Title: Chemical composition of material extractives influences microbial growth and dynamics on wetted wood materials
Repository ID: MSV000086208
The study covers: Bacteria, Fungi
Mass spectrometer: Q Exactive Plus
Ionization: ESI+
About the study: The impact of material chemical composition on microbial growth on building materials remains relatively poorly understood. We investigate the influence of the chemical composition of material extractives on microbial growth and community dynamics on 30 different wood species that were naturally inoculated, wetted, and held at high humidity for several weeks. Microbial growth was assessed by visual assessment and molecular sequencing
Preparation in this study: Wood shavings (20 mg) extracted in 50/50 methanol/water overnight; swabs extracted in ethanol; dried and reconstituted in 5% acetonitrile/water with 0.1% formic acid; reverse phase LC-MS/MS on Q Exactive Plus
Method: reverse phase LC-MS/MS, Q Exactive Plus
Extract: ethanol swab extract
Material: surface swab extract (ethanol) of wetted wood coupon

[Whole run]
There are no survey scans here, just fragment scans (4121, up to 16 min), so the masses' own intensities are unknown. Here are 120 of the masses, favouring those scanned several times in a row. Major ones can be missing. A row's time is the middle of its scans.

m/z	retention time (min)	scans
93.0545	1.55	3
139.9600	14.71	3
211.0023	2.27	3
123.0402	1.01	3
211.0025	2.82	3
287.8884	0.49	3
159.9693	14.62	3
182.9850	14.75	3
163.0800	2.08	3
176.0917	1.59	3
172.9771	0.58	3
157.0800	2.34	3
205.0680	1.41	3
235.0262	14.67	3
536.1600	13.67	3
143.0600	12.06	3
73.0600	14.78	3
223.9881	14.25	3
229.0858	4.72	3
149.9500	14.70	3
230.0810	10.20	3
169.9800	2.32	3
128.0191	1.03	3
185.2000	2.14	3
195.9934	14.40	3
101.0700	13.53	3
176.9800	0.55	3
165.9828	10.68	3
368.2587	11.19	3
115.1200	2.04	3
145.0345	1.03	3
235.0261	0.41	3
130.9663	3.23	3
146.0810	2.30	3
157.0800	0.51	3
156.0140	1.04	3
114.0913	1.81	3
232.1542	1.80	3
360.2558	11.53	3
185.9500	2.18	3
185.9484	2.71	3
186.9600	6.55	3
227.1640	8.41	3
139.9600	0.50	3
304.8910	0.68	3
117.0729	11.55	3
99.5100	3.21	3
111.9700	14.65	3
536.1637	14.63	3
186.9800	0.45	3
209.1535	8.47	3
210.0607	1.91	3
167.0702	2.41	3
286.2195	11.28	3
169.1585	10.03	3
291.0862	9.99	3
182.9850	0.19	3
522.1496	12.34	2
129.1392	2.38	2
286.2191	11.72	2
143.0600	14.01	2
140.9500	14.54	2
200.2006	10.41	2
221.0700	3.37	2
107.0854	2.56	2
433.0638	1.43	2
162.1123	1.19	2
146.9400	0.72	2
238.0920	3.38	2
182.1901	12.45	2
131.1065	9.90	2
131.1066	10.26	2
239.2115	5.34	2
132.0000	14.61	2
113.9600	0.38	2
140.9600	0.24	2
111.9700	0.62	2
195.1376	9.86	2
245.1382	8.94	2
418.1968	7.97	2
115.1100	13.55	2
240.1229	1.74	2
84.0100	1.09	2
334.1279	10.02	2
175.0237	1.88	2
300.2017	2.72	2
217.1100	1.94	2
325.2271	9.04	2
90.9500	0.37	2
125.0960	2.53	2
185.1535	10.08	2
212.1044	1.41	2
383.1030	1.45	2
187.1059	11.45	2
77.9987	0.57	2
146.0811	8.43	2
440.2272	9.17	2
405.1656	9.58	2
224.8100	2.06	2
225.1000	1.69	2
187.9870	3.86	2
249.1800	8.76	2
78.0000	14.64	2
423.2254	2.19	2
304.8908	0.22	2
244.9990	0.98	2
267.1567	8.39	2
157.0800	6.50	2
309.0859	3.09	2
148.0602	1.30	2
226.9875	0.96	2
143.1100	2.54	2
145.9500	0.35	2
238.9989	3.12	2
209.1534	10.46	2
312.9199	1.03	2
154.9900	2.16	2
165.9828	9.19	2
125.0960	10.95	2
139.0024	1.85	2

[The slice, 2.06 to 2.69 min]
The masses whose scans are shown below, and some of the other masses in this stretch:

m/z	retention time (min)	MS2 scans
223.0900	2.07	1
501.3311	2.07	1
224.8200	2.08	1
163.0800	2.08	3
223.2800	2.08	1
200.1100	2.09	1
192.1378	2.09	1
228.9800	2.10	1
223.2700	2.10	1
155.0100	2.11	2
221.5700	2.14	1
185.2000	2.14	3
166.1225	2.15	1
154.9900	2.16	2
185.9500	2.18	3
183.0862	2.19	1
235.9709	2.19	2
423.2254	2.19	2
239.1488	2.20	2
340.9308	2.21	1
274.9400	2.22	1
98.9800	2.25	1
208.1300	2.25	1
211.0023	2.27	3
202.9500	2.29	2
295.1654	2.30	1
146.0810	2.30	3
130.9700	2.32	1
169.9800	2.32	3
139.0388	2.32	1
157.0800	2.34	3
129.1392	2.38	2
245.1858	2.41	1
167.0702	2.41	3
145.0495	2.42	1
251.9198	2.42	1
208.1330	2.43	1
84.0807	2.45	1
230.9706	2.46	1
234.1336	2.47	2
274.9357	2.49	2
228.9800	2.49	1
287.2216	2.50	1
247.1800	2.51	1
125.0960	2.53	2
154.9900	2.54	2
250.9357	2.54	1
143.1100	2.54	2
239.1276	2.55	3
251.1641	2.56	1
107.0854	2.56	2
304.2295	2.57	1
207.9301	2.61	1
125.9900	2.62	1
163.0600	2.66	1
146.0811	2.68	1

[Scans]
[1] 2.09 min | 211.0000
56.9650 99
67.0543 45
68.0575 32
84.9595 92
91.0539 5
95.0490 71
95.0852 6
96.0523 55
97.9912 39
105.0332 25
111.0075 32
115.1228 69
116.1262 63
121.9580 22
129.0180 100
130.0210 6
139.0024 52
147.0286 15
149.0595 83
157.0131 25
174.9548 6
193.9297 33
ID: Best ion formula, uncertain: C10H4NaO4+. This ion alone may not settle the call. Some main peaks are unassigned, so the spectrum may be mixed.

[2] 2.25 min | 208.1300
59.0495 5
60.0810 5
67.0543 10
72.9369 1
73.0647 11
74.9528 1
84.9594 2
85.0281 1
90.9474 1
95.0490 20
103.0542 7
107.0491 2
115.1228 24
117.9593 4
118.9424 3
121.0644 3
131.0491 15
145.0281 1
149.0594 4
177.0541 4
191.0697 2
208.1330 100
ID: Small ions: 115.1228 C6H15N2+, 60.0810 C3H10N+, 59.0495 C3H7O+.

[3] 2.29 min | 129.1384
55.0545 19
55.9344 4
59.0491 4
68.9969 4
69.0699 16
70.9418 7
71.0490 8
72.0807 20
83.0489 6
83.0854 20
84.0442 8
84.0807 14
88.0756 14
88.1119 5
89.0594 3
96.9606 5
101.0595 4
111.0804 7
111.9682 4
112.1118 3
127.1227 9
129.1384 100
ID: Ion C7H17N2+, likely [M+H]+ of C7H16N2; structure open.
Peak formulas, by exact mass:
- 55.0545 C4H7+ (C3H10N2 lost)
- 69.0699 C5H9+ (C2H8N2 lost)
- 72.0807 C4H10N+ (C3H7N lost)
- 83.0854 C6H11+ (CH6N2 lost)
- 84.0807 C5H10N+ (C2H7N lost)
- 88.1119 C5H14N+ (C2H3N lost)
- 112.1118 C7H14N+ (NH3 lost)
- 129.1384 C7H17N2+ (precursor)

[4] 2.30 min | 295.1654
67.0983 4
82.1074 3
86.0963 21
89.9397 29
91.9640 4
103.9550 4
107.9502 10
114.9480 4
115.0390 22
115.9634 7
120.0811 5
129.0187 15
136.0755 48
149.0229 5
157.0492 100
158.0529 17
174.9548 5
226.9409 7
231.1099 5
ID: Best ion formula, uncertain: C15H23N2O4+.
Structure candidates for C15H22N2O4 [M+H]+, most likely first:
- H-Tyr-Ile-OH, CCC(C)C(NC(=O)C(N)Cc1ccc(O)cc1)C(=O)O 10%
- H-Tyr-Leu-OH, CC(C)CC(NC(=O)C(N)Cc1ccc(O)cc1)C(=O)O 9%
- something else 81%
Peak formulas, by exact mass:
- 86.0963 C5H12N+
- 115.0390 C5H7O3+
- 120.0811 C8H10N+
- 129.0187 C5H5O4+
- 136.0755 C8H10NO+
- 149.0229 C8H5O3+
- 157.0492 C7H9O4+
- 231.1099 C13H15N2O2+

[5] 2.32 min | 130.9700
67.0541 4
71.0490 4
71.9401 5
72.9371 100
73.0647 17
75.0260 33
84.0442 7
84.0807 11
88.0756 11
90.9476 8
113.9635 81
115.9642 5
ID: Not annotated.

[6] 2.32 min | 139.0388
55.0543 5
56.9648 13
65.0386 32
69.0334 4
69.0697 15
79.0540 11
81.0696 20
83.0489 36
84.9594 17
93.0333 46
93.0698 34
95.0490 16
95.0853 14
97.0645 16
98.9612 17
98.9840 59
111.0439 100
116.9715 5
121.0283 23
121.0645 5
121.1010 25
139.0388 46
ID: Ion formula C7H7O3+; adduct and structure open.
Peak formulas, by exact mass:
- 55.0543 C4H7+ (C3O3 lost)
- 65.0386 C5H5+ (C2H2O3 lost)
- 69.0334 C4H5O+ (C3H2O2 lost)
- 83.0489 C5H7O+ (C2O2 lost)
- 93.0333 C6H5O+ (CH2O2 lost)
- 95.0490 C6H7O+ (CO2 lost)
- 111.0439 C6H7O2+ (CO lost)
- 121.0283 C7H5O2+ (H2O lost)
- 139.0388 C7H7O3+ (precursor)

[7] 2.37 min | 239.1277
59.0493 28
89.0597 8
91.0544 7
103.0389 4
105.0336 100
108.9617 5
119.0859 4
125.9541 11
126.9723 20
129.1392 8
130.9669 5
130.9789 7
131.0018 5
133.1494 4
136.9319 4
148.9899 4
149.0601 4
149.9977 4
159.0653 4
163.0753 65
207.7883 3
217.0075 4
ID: Ion C13H19O4+, likely [M+H]+ of C13H18O4; structure open.
Structure candidates for C13H18O4 [M+H]+, most likely first:
- 2-[2-(2-methoxyethoxy)ethoxy]-1-phenylethanone, COCCOCCOCC(=O)c1ccccc1 14%
- 1-(2-hydroxypropoxy)propan-2-yl benzoate, CC(O)COCC(C)OC(=O)c1ccccc1 9%
- something else 77%
Peak formulas, by exact mass:
- 59.0493 C3H7O+
- 89.0597 C4H9O2+
- 91.0544 C7H7+
- 103.0389 C4H7O3+
- 105.0336 C7H5O+
- 159.0653 C7H11O4+ (C6H8 lost)
- 163.0753 C10H11O2+ (C3H8O2 lost)

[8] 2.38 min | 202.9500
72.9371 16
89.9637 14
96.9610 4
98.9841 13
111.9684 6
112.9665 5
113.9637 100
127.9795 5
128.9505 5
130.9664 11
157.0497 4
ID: Likely inorganic or metal-containing ion.

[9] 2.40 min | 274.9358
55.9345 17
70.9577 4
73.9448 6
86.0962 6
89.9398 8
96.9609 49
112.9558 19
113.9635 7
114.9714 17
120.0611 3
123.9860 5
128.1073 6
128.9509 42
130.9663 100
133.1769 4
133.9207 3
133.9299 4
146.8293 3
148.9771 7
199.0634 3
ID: Likely inorganic or metal-containing ion.

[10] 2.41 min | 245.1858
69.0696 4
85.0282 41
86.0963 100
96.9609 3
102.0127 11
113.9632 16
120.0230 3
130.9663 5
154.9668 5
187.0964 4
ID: Small ions: 86.0963 C5H12N+. Possible markers: 86.0963 (leucine or isoleucine immonium). Ranked ion formulas (unconfirmed): C12H25N2O3+ 0.20.

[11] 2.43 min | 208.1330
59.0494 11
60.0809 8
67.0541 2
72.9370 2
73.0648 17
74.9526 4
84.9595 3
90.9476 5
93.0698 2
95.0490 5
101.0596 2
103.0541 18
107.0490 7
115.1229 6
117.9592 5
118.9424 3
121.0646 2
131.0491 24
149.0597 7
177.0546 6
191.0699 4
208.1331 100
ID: Ion formula C12H18NO2+; adduct and structure open.
Peak formulas, by exact mass:
- 59.0494 C3H7O+
- 60.0809 C3H10N+
- 67.0541 C5H7+
- 73.0648 C4H9O+
- 93.0698 C7H9+
- 95.0490 C6H7O+
- 101.0596 C5H9O2+
- 103.0541 C8H7+
- 107.0490 C7H7O+
- 121.0646 C8H9O+ (C4H9NO lost)
- 131.0491 C9H7O+
- 149.0597 C9H9O2+ (C3H9N lost)
- 208.1331 C12H18NO2+ (precursor)

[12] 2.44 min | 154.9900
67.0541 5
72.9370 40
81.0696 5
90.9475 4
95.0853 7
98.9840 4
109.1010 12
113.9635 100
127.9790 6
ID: Likely iron adduct ion: FeC4H7N2O+.

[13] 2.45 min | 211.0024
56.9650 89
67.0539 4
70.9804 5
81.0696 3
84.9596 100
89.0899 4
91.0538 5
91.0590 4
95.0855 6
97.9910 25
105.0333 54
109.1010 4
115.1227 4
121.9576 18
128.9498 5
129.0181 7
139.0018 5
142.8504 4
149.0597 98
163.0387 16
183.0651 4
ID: Best ion formula, uncertain: C10H4NaO4+. This ion alone may not settle the call. Some main peaks are unassigned, so the spectrum may be mixed.

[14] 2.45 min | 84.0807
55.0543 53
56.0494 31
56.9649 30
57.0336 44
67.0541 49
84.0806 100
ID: Ion formula C5H10N+; adduct and structure open.
Peak formulas, by exact mass:
- 55.0543 C4H7+ (CH3N lost)
- 56.0494 C3H6N+ (C2H4 lost)
- 67.0541 C5H7+ (NH3 lost)
- 84.0806 C5H10N+ (precursor)

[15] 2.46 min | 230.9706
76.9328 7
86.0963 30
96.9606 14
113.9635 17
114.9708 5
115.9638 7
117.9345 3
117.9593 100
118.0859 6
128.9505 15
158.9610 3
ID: Likely inorganic or metal-containing ion.

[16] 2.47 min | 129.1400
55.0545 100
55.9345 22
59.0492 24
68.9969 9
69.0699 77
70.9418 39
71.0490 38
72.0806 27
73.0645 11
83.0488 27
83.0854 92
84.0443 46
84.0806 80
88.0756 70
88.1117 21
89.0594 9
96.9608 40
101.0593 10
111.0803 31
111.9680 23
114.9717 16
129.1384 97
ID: Ion C7H17N2+, likely [M+H]+ of C7H16N2; structure open.
Peak formulas, by exact mass:
- 55.0545 C4H7+ (C3H10N2 lost)
- 69.0699 C5H9+ (C2H8N2 lost)
- 72.0806 C4H10N+ (C3H7N lost)
- 83.0854 C6H11+ (CH6N2 lost)
- 84.0806 C5H10N+ (C2H7N lost)
- 88.1117 C5H14N+ (C2H3N lost)
- 129.1384 C7H17N2+ (precursor)

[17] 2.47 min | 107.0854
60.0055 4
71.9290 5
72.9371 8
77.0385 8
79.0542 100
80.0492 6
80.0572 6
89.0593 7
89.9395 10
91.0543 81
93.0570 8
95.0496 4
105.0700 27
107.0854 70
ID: Ion formula C8H11+; adduct and structure open.
Peak formulas, by exact mass:
- 77.0385 C6H5+ (C2H6 lost)
- 79.0542 C6H7+ (C2H4 lost)
- 91.0543 C7H7+ (CH4 lost)
- 107.0854 C8H11+ (precursor)

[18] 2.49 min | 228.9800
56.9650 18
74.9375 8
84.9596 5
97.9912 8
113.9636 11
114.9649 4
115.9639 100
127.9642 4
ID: Likely inorganic or metal-containing ion.

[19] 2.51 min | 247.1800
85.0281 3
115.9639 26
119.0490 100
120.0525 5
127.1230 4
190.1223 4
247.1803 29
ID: Ion C15H23N2O+, likely [M+H]+ of C15H22N2O; structure open. Likely class: Benzene and substituted derivatives.
Peak formulas, by exact mass:
- 119.0490 C8H7O+
- 247.1803 C15H23N2O+ (precursor)

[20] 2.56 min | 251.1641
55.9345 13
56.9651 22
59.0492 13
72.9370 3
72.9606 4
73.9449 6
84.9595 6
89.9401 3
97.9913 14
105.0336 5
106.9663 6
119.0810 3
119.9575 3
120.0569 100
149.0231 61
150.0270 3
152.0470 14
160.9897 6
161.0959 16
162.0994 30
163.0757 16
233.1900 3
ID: Ion C15H23O3+, likely [M+H]+ of C15H22O3; structure open. Likely class: Benzene and substituted derivatives.
Peak formulas, by exact mass:
- 59.0492 C3H7O+
- 105.0336 C7H5O+
- 161.0959 C11H13O+ (C4H10O2 lost)
- 163.0757 C10H11O2+ (C5H12O lost)

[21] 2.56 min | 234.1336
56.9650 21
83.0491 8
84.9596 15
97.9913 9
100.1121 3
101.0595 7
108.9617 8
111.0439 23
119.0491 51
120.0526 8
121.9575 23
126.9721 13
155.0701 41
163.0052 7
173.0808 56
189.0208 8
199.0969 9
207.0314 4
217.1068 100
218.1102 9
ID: Ion formula C10H20NO5+; adduct and structure open.
Peak formulas, by exact mass:
- 83.0491 C5H7O+
- 101.0595 C5H9O2+
- 111.0439 C6H7O2+
- 119.0491 C8H7O+
- 155.0701 C8H11O3+
- 173.0808 C8H13O4+ (C2H7NO lost)
- 199.0969 C10H15O4+ (H2O + NH3 lost)
- 217.1068 C10H17O5+ (NH3 lost)

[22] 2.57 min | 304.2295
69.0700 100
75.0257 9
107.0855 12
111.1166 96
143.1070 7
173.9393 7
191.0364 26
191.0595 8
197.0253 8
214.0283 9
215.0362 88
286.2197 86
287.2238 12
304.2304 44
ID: Losses from the precursor: H2O to 286.2197. Small ions: 111.1166 C8H15+, 69.0700 C5H9+.

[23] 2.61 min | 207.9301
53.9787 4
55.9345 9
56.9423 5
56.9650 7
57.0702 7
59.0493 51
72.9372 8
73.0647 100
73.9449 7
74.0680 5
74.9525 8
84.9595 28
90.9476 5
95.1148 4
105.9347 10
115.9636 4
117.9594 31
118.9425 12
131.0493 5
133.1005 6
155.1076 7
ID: Unassigned.

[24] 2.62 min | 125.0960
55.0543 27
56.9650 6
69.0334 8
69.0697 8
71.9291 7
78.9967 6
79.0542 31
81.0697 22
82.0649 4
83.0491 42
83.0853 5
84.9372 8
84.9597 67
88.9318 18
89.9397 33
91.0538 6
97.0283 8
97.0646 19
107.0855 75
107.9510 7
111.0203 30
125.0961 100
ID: Ion formula C8H13O+; adduct and structure open.
Structure candidates for C8H12O [M+H]+, most likely first:
- 2,4-Octadienal, CCCC=CC=CC=O 25%
- 4,5,5-trimethylcyclopent-2-en-1-one, CC1C=CC(=O)C1(C)C 8%
- 2,3-Dimethyl-2-cyclohexen-1-one, CC1=C(C)C(=O)CCC1 7%
- something else 60%
Peak formulas, by exact mass:
- 55.0543 C4H7+ (C4H6O lost)
- 69.0334 C4H5O+ (C4H8 lost)
- 69.0697 C5H9+ (C3H4O lost)
- 79.0542 C6H7+ (C2H6O lost)
- 81.0697 C6H9+ (C2H4O lost)
- 83.0491 C5H7O+ (C3H6 lost)
- 83.0853 C6H11+ (C2H2O lost)
- 91.0538 C7H7+
- 97.0646 C6H9O+ (C2H4 lost)
- 107.0855 C8H11+ (H2O lost)
- 125.0961 C8H13O+ (precursor)

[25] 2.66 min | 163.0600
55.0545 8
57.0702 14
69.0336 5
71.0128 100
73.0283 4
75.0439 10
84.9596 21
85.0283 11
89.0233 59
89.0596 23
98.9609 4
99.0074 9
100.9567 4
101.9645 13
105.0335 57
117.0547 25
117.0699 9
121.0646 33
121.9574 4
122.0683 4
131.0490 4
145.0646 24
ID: Ion formula C6H11O5+; adduct and structure open.
Peak formulas, by exact mass:
- 55.0545 C4H7+
- 57.0702 C4H9+
- 69.0336 C4H5O+ (C2H6O4 lost)
- 71.0128 C3H3O2+ (C3H8O3 lost)
- 73.0283 C3H5O2+ (C3H6O3 lost)
- 75.0439 C3H7O2+ (C3H4O3 lost)
- 85.0283 C4H5O2+ (C2H6O3 lost)
- 89.0233 C3H5O3+ (C3H6O2 lost)
- 89.0596 C4H9O2+ (C2H2O3 lost)
- 99.0074 C4H3O3+
- 117.0547 C5H9O3+ (CH2O2 lost)

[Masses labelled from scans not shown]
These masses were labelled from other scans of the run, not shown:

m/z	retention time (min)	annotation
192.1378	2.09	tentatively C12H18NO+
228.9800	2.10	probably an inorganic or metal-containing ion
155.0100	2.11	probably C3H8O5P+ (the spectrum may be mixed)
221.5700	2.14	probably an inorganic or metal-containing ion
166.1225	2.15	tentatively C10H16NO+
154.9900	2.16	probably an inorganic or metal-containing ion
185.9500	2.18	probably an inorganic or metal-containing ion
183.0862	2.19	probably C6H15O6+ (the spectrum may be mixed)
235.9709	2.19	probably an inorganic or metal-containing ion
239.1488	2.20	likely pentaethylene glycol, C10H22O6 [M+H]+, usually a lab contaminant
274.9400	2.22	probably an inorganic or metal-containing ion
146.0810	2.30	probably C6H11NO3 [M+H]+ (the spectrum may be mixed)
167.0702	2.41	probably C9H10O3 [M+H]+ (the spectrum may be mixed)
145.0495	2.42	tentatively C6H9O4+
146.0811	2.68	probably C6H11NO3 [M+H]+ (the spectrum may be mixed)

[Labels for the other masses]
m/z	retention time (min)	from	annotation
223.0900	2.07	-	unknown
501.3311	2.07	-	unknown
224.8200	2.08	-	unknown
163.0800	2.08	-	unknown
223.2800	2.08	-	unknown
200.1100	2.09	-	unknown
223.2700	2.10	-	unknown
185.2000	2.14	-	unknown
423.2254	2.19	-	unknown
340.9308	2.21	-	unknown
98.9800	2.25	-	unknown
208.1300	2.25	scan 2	unknown
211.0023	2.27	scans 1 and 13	tentatively C10H4NaO4+ (the spectrum may be mixed)
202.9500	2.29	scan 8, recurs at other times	probably an inorganic or metal-containing ion (perhaps background, or a peak's tail)
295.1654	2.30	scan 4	tentatively C15H23N2O4+
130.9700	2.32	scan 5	unknown
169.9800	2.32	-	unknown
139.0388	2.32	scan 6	C7H7O3+
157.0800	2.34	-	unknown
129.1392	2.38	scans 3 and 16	probably C7H16N2 [M+H]+
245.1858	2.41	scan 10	unknown
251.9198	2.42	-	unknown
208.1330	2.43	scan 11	C12H18NO2+
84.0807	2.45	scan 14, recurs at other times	C5H10N+ (perhaps background, or a peak's tail)
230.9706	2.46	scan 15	probably an inorganic or metal-containing ion
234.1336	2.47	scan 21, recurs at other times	C10H20NO5+ (perhaps background, or a peak's tail)
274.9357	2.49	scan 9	probably an inorganic or metal-containing ion
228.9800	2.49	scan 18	probably an inorganic or metal-containing ion
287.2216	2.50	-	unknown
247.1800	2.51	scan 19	probably C15H22N2O [M+H]+
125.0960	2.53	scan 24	C8H13O+
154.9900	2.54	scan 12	probably an iron adduct ion
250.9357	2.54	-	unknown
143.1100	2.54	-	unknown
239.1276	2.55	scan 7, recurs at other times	probably C13H18O4 [M+H]+ (perhaps background, or a peak's tail)
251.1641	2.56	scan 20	probably C15H22O3 [M+H]+
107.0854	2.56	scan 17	C8H11+
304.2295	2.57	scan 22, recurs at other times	unknown (perhaps background, or a peak's tail)
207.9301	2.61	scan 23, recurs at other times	unknown (perhaps background, or a peak's tail)
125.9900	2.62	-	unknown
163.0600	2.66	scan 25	C6H11O5+